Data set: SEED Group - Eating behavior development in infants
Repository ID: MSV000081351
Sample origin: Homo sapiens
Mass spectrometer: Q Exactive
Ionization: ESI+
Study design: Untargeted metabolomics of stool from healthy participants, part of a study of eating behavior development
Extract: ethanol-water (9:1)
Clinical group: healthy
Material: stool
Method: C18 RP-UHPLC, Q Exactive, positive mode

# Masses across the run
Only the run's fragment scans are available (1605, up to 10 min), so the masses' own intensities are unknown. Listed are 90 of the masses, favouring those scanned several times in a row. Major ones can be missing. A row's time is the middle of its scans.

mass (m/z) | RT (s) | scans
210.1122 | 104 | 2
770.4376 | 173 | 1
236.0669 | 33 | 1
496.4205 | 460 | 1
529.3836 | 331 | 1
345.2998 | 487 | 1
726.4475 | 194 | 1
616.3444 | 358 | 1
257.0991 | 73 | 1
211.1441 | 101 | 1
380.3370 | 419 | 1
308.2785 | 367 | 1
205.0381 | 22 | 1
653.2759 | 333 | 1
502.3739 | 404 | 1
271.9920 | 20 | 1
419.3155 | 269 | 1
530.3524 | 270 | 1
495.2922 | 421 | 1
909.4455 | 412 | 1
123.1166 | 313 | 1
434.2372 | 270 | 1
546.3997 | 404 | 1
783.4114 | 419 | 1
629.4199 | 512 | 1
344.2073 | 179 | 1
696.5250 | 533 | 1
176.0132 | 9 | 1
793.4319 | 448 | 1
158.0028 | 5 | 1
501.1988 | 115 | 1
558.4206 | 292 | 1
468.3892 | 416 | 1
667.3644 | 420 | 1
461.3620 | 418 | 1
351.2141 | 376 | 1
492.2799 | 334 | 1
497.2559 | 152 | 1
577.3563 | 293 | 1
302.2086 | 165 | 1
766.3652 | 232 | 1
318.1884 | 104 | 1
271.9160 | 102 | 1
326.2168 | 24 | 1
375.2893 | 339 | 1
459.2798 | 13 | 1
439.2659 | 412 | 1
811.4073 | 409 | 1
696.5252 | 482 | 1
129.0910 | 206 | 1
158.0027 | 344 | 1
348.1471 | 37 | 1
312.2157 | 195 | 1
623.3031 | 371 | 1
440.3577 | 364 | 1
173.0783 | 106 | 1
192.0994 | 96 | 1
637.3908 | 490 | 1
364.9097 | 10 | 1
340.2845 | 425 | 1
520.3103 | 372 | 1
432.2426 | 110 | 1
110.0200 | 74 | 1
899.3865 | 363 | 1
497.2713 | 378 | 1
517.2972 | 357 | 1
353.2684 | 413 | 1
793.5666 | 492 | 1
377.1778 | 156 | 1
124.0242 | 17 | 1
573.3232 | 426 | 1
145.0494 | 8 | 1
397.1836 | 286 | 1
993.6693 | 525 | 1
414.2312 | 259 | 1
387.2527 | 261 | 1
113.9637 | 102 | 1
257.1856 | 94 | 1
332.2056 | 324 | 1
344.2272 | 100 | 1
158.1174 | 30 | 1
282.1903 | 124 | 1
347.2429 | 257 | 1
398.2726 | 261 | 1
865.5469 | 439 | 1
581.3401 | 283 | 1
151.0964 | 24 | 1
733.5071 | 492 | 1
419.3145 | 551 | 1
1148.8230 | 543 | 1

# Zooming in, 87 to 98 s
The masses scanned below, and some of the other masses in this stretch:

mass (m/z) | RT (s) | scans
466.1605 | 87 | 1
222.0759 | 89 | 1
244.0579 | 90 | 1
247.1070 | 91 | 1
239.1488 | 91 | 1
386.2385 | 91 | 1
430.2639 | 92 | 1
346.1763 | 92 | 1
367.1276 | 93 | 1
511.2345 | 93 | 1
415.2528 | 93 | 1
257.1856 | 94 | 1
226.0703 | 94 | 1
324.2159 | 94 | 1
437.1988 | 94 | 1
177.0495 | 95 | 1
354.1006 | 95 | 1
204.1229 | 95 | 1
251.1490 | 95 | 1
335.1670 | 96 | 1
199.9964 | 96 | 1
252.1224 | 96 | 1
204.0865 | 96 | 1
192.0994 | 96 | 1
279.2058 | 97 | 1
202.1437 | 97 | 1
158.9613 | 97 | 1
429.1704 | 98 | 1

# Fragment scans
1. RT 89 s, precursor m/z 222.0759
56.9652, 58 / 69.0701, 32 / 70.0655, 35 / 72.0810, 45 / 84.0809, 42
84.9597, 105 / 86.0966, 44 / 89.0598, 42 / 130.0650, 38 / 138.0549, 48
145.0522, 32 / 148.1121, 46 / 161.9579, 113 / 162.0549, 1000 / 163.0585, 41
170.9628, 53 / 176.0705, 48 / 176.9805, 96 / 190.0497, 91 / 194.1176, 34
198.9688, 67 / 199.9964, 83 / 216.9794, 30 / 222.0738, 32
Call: Likely formula C11H11NO4 ([M+H]+, ion C11H12NO4+). Estimated probability 0.82.
Assigned peaks:
138.0549 C7H8NO2+ (C4H4O2 lost)
162.0549 C9H8NO2+ (C2H4O2 lost)
176.0705 C10H10NO2+ (CH2O2 lost)
190.0497 C10H8NO3+ (CH4O lost)
222.0738 C11H12NO4+ precursor

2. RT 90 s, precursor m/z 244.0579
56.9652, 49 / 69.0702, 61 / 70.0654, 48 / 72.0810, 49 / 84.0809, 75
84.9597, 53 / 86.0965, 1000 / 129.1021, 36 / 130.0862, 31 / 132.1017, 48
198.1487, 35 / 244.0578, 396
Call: Comes out with scan 1, and together they fit one molecule, C11H11NO4, as [M+H]+ there and [M+Na]+ here. That would make the ion C11H11NNaO4+.

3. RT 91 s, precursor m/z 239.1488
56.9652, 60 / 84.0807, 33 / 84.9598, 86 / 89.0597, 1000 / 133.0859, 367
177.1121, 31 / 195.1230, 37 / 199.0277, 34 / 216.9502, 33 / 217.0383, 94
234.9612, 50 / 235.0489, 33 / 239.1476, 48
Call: [M+H]+ of C10H22O6, probably pentaethylene glycol, OCCOCCOCCOCCOCCO. Estimated probability 0.84. Class: Organooxygen compounds.
Chance of each structure for C10H22O6 [M+H]+:
pentaethylene glycol, OCCOCCOCCOCCOCCO 84%
none of these 16%
Assigned peaks:
89.0597 C4H9O2+ from *CCOCCO
239.1476 C10H23O6+ precursor

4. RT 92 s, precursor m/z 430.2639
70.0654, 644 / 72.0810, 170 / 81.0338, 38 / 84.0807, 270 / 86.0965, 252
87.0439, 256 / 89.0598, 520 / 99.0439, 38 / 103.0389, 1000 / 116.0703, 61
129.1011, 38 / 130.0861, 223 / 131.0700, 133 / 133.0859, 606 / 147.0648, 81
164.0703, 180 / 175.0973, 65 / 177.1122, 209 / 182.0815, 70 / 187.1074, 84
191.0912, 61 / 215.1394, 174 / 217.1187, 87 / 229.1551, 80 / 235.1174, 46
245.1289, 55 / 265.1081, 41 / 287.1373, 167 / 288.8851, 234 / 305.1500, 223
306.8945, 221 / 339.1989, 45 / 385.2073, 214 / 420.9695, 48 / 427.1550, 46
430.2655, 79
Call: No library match. No formula scored well. Losses from the precursor: C2H7N to 385.2073. Low-mass fragments fit 116.0703 C5H10NO2+, 103.0389 C4H7O3+, 89.0598 C4H9O2+, 87.0439 C4H7O2+, 86.0965 C5H12N+, 84.0807 C5H10N+, 72.0810 C4H10N+, 70.0654 C4H8N+. Often a marker: 89.0598 (polyethylene glycol unit), 86.0965 (leucine or isoleucine immonium), 84.0807 (lysine or pipecolate immonium); isomers are possible.

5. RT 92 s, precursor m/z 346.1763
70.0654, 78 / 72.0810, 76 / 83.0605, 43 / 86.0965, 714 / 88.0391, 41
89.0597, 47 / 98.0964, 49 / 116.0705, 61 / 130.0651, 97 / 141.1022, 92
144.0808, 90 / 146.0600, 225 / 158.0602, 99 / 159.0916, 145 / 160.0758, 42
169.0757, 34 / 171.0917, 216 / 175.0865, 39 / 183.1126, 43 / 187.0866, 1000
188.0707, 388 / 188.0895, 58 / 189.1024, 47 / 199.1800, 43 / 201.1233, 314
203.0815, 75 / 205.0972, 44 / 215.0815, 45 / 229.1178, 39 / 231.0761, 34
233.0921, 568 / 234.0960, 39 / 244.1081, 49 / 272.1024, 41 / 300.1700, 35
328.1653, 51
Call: Likely formula C18H23N3O4 ([M+H]+, ion C18H24N3O4+). Estimated probability 0.88.
Assigned peaks:
70.0654 C4H8N+
72.0810 C4H10N+
83.0605 C4H7N2+
86.0965 C5H12N+
88.0391 C3H6NO2+
98.0964 C6H12N+
116.0705 C5H10NO2+
130.0651 C9H8N+
141.1022 C7H13N2O+
144.0808 C10H10N+
146.0600 C9H8NO+
158.0602 C10H8NO+
159.0916 C10H11N2+
160.0758 C10H10NO+
171.0917 C11H11N2+
183.1126 C9H15N2O2+
187.0866 C11H11N2O+
188.0707 C11H10NO2+
189.1024 C11H13N2O+
201.1233 C9H17N2O3+
203.0815 C11H11N2O2+
205.0972 C11H13N2O2+
215.0815 C12H11N2O2+
233.0921 C12H13N2O3+
244.1081 C13H14N3O2+
272.1024 C14H14N3O3+ (C4H10O lost)
328.1653 C18H22N3O3+ (H2O lost)

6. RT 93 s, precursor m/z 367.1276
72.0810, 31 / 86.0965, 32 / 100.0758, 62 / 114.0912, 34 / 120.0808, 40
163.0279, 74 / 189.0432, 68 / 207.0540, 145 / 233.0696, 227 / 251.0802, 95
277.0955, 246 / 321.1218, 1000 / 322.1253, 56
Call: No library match. Tentative formulas, best first: C12H23N4O7S+, score 0.26. Losses from the precursor: CH2O2 to 321.1218. Low-mass fragments fit 100.0758 C5H10NO+.

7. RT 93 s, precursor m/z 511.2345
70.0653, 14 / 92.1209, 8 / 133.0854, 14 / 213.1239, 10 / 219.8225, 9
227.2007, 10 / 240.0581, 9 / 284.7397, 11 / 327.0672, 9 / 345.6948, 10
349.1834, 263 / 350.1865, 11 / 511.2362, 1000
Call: Likely formula C20H40O13 ([M+Na]+, ion C20H40NaO13+). Estimated probability 0.84. Class: Organooxygen compounds. This ion alone may not settle the call.
Assigned peaks:
349.1834 C14H30NaO8+
511.2362 C20H40NaO13+ precursor

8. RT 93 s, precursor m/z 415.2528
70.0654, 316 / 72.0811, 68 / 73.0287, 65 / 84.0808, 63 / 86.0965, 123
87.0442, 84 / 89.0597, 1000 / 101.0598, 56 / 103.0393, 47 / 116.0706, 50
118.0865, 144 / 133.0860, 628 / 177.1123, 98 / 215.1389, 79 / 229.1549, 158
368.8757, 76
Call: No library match. No formula scored well. Low-mass fragments fit 118.0865 C5H12NO2+, 116.0706 C5H10NO2+, 101.0598 C5H9O2+, 89.0597 C4H9O2+, 87.0442 C4H7O2+, 86.0965 C5H12N+, 84.0808 C5H10N+, 73.0287 C3H5O2+, 72.0811 C4H10N+, 70.0654 C4H8N+. Often a marker: 89.0597 (polyethylene glycol unit), 70.0654 (proline immonium); isomers are possible.

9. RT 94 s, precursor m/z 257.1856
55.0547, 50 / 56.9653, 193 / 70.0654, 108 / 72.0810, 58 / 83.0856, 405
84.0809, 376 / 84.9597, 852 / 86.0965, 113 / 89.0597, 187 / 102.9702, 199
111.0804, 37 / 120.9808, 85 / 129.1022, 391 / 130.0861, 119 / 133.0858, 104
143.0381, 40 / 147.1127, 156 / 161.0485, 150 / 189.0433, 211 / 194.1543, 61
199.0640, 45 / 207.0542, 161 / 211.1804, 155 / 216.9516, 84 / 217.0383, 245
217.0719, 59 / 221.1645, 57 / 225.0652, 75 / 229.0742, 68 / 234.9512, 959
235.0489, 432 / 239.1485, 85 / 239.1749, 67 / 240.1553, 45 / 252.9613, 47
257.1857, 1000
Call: Tentative composition C13H25N2O3+. This ion alone may not settle the call. Much of the strong signal is not assigned to this ion.

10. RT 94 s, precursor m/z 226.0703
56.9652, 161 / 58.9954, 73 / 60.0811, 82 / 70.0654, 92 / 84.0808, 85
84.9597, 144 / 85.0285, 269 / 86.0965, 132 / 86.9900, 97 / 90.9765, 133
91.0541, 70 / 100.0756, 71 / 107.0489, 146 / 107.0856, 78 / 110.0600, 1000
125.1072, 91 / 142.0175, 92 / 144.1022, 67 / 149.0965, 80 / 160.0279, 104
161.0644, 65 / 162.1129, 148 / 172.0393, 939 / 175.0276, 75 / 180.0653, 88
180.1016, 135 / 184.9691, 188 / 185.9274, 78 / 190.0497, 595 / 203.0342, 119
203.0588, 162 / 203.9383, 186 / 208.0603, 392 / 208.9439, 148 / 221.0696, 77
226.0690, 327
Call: Tentative composition C10H12NO5+. Estimated probability 0.87.
Assigned peaks:
70.0654 C4H8N+
85.0285 C4H5O2+
91.0541 C7H7+
107.0489 C7H7O+
107.0856 C8H11+
110.0600 C6H8NO+
172.0393 C10H6NO2+ (3 H2O lost)
180.0653 C9H10NO3+ (CH2O2 lost)
190.0497 C10H8NO3+ (2 H2O lost)
208.0603 C10H10NO4+ (H2O lost)
226.0690 C10H12NO5+ precursor

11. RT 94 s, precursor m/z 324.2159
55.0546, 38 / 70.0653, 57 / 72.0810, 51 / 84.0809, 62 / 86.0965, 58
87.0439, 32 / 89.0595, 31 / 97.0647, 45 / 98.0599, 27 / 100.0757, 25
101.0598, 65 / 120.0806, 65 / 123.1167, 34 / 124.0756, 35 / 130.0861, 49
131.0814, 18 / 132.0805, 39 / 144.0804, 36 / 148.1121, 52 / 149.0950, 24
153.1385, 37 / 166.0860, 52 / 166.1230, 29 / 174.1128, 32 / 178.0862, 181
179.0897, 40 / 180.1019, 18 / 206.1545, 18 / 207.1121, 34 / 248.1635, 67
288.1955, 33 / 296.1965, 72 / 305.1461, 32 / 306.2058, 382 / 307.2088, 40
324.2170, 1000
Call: Tentative composition C18H30NO4+. Estimated probability 0.86.
Assigned peaks:
55.0546 C4H7+
70.0653 C4H8N+
72.0810 C4H10N+
84.0809 C5H10N+
86.0965 C5H12N+
87.0439 C4H7O2+
97.0647 C6H9O+
98.0599 C5H8NO+
100.0757 C5H10NO+
101.0598 C5H9O2+
120.0806 C8H10N+
123.1167 C9H15+
124.0756 C7H10NO+
130.0861 C6H12NO2+
132.0805 C9H10N+
144.0804 C10H10N+
148.1121 C10H14N+
149.0950 C10H13O+
166.0860 C9H12NO2+
166.1230 C10H16NO+
174.1128 C8H16NO3+
178.0862 C10H12NO2+
180.1019 C10H14NO2+
206.1545 C13H20NO+
248.1635 C15H22NO2+ (C3H8O2 lost)
288.1955 C18H26NO2+ (2 H2O lost)
296.1965 C17H28O4+•
306.2058 C18H28NO3+ (H2O lost)
324.2170 C18H30NO4+ precursor

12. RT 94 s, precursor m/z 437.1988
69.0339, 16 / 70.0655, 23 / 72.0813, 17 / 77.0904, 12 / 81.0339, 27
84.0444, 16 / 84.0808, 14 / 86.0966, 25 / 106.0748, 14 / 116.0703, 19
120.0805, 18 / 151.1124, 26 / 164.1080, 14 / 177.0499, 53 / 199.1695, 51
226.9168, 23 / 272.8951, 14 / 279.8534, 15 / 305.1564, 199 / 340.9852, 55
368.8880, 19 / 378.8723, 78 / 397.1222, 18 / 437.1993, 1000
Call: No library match. No formula scored well. Losses from the precursor: C5H8O4 to 305.1564. Low-mass fragments fit 151.1124 C10H15O+, 120.0805 C8H10N+, 116.0703 C5H10NO2+, 86.0966 C5H12N+, 84.0808 C5H10N+, 84.0444 C4H6NO+, 81.0339 C5H5O+, 72.0813 C4H10N+, 70.0655 C4H8N+, 69.0339 C4H5O+.

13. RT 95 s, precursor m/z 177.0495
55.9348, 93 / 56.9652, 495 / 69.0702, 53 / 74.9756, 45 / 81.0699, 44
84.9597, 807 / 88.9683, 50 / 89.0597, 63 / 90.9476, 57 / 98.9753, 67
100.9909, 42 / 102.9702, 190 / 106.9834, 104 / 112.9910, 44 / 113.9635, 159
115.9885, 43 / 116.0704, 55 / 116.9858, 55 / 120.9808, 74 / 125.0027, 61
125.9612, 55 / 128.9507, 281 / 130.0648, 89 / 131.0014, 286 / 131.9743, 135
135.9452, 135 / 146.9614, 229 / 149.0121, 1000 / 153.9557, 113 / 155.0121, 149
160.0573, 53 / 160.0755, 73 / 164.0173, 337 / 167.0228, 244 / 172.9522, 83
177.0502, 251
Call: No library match. No formula scored well. Low-mass fragments fit 130.0648 C9H8N+.

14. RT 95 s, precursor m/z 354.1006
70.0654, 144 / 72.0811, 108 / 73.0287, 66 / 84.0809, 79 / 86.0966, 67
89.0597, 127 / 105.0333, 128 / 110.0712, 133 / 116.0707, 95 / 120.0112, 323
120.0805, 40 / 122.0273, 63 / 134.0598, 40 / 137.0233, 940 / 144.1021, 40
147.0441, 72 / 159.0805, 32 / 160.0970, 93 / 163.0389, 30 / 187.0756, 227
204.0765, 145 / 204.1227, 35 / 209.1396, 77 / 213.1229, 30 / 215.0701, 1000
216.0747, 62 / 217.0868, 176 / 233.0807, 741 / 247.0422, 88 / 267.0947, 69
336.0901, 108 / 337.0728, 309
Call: Composition C16H20NO6S+; not identified further. Estimated probability 0.97.
Assigned peaks:
70.0654 C4H8N+
72.0811 C4H10N+
73.0287 C3H5O2+
84.0809 C5H10N+
86.0966 C5H12N+
89.0597 C4H9O2+
105.0333 C7H5O+
116.0707 C5H10NO2+
120.0112 C3H6NO2S+
122.0273 C3H8NO2S+
134.0598 C8H8NO+
137.0233 C7H5O3+
147.0441 C9H7O2+
160.0970 C7H14NO3+
187.0756 C12H11O2+
215.0701 C13H11O3+
217.0868 C13H13O3+
233.0807 C13H13O4+
247.0422 C13H11O3S+
336.0901 C16H18NO5S+ (H2O lost)
337.0728 C16H17O6S+ (NH3 lost)

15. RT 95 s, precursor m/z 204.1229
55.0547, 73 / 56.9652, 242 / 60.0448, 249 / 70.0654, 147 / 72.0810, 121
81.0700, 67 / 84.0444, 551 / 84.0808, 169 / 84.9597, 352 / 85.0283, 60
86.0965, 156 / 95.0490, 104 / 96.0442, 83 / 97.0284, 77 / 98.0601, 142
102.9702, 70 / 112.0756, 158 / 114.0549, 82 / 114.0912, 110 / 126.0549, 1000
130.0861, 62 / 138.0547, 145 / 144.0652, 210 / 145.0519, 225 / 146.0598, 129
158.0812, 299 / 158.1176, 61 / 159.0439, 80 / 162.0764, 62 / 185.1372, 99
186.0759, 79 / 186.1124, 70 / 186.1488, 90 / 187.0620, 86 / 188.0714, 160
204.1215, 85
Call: Composition C9H18NO4+; not identified further. Estimated probability 1.00.
Assigned peaks:
55.0547 C4H7+
60.0448 C2H6NO+
70.0654 C4H8N+
72.0810 C4H10N+
81.0700 C6H9+
84.0444 C4H6NO+
84.0808 C5H10N+
85.0283 C4H5O2+
86.0965 C5H12N+
95.0490 C6H7O+
96.0442 C5H6NO+
97.0284 C5H5O2+
98.0601 C5H8NO+
112.0756 C6H10NO+ (C3H8O3 lost)
114.0549 C5H8NO2+ (C4H10O2 lost)
114.0912 C6H12NO+ (C3H6O3 lost)
126.0549 C6H8NO2+
130.0861 C6H12NO2+ (C3H6O2 lost)
138.0547 C7H8NO2+
144.0652 C6H10NO3+ (C3H8O lost)
158.0812 C7H12NO3+ (C2H6O lost)
158.1176 C8H16NO2+ (CH2O2 lost)
162.0764 C6H12NO4+ (C3H6 lost)
186.1124 C9H16NO3+ (H2O lost)
204.1215 C9H18NO4+ precursor

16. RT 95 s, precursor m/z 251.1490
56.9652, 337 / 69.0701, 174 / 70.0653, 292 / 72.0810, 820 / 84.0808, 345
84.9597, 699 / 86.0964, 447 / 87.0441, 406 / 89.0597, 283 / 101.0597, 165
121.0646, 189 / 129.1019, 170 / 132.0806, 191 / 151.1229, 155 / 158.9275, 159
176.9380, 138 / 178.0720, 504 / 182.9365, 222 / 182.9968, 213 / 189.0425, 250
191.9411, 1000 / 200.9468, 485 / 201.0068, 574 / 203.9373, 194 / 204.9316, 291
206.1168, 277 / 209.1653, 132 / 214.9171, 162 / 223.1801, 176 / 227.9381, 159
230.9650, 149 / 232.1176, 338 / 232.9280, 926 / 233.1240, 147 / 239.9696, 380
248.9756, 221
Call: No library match. No formula scored well. Low-mass fragments fit 151.1229 C9H15N2+, 132.0806 C9H10N+, 89.0597 C4H9O2+, 87.0441 C4H7O2+, 86.0964 C5H12N+, 84.0808 C5H10N+, 72.0810 C4H10N+, 70.0653 C4H8N+, 69.0701 C5H9+. Often a marker: 89.0597 (polyethylene glycol unit), 86.0964 (leucine or isoleucine immonium), 84.0808 (lysine or pipecolate immonium); isomers are possible.

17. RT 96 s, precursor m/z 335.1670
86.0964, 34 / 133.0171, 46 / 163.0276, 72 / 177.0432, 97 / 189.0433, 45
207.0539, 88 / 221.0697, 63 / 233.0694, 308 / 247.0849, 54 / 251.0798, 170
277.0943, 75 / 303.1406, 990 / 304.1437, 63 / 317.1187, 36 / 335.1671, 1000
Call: Tentative composition C13H28NaO8+. This ion alone may not settle the call. Estimated probability 0.73.
Assigned peaks:
303.1406 C12H24NaO7+ (CH4O lost)
335.1671 C13H28NaO8+ precursor

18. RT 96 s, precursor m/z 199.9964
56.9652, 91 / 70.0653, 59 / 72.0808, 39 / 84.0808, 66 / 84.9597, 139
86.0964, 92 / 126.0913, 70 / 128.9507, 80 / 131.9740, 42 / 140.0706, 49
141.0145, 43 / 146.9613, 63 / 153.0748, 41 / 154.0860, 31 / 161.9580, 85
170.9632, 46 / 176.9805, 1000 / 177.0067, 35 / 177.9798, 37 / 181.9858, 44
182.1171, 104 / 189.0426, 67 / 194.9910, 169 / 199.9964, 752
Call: Reads as inorganic or metal-containing ion. Estimated probability 0.80.

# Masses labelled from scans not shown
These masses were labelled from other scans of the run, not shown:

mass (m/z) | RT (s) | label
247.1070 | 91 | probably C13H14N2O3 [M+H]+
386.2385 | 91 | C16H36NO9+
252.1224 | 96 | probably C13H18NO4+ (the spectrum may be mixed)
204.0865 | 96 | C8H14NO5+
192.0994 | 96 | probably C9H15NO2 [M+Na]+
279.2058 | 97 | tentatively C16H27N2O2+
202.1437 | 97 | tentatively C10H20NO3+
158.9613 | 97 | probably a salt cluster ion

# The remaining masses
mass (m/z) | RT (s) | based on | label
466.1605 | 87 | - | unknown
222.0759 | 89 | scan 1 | probably C11H11NO4 [M+H]+
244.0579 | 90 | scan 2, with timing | probably [M+Na]+ of the molecule that gives 222.0759 (C11H11NO4)
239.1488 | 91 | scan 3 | likely pentaethylene glycol, C10H22O6 [M+H]+, usually a lab contaminant
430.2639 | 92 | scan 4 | unknown
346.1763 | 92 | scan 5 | probably C18H23N3O4 [M+H]+
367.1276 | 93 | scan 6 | unknown
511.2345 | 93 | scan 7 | probably C20H40O13 [M+Na]+
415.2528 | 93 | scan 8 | unknown
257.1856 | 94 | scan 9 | tentatively C13H25N2O3+ (the spectrum may be mixed)
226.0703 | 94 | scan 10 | tentatively C10H12NO5+
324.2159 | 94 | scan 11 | tentatively C18H30NO4+
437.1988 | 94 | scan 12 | unknown
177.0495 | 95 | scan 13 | unknown
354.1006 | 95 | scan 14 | C16H20NO6S+
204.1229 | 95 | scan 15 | C9H18NO4+
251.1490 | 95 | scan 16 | unknown
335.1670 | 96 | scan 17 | tentatively C13H28NaO8+
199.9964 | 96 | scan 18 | probably an inorganic or metal-containing ion
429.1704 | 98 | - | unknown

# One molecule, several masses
- At 89 s, 2 masses probably come from one molecule, C11H11NO4: 222.0759 [M+H]+ and 244.0579 [M+Na]+.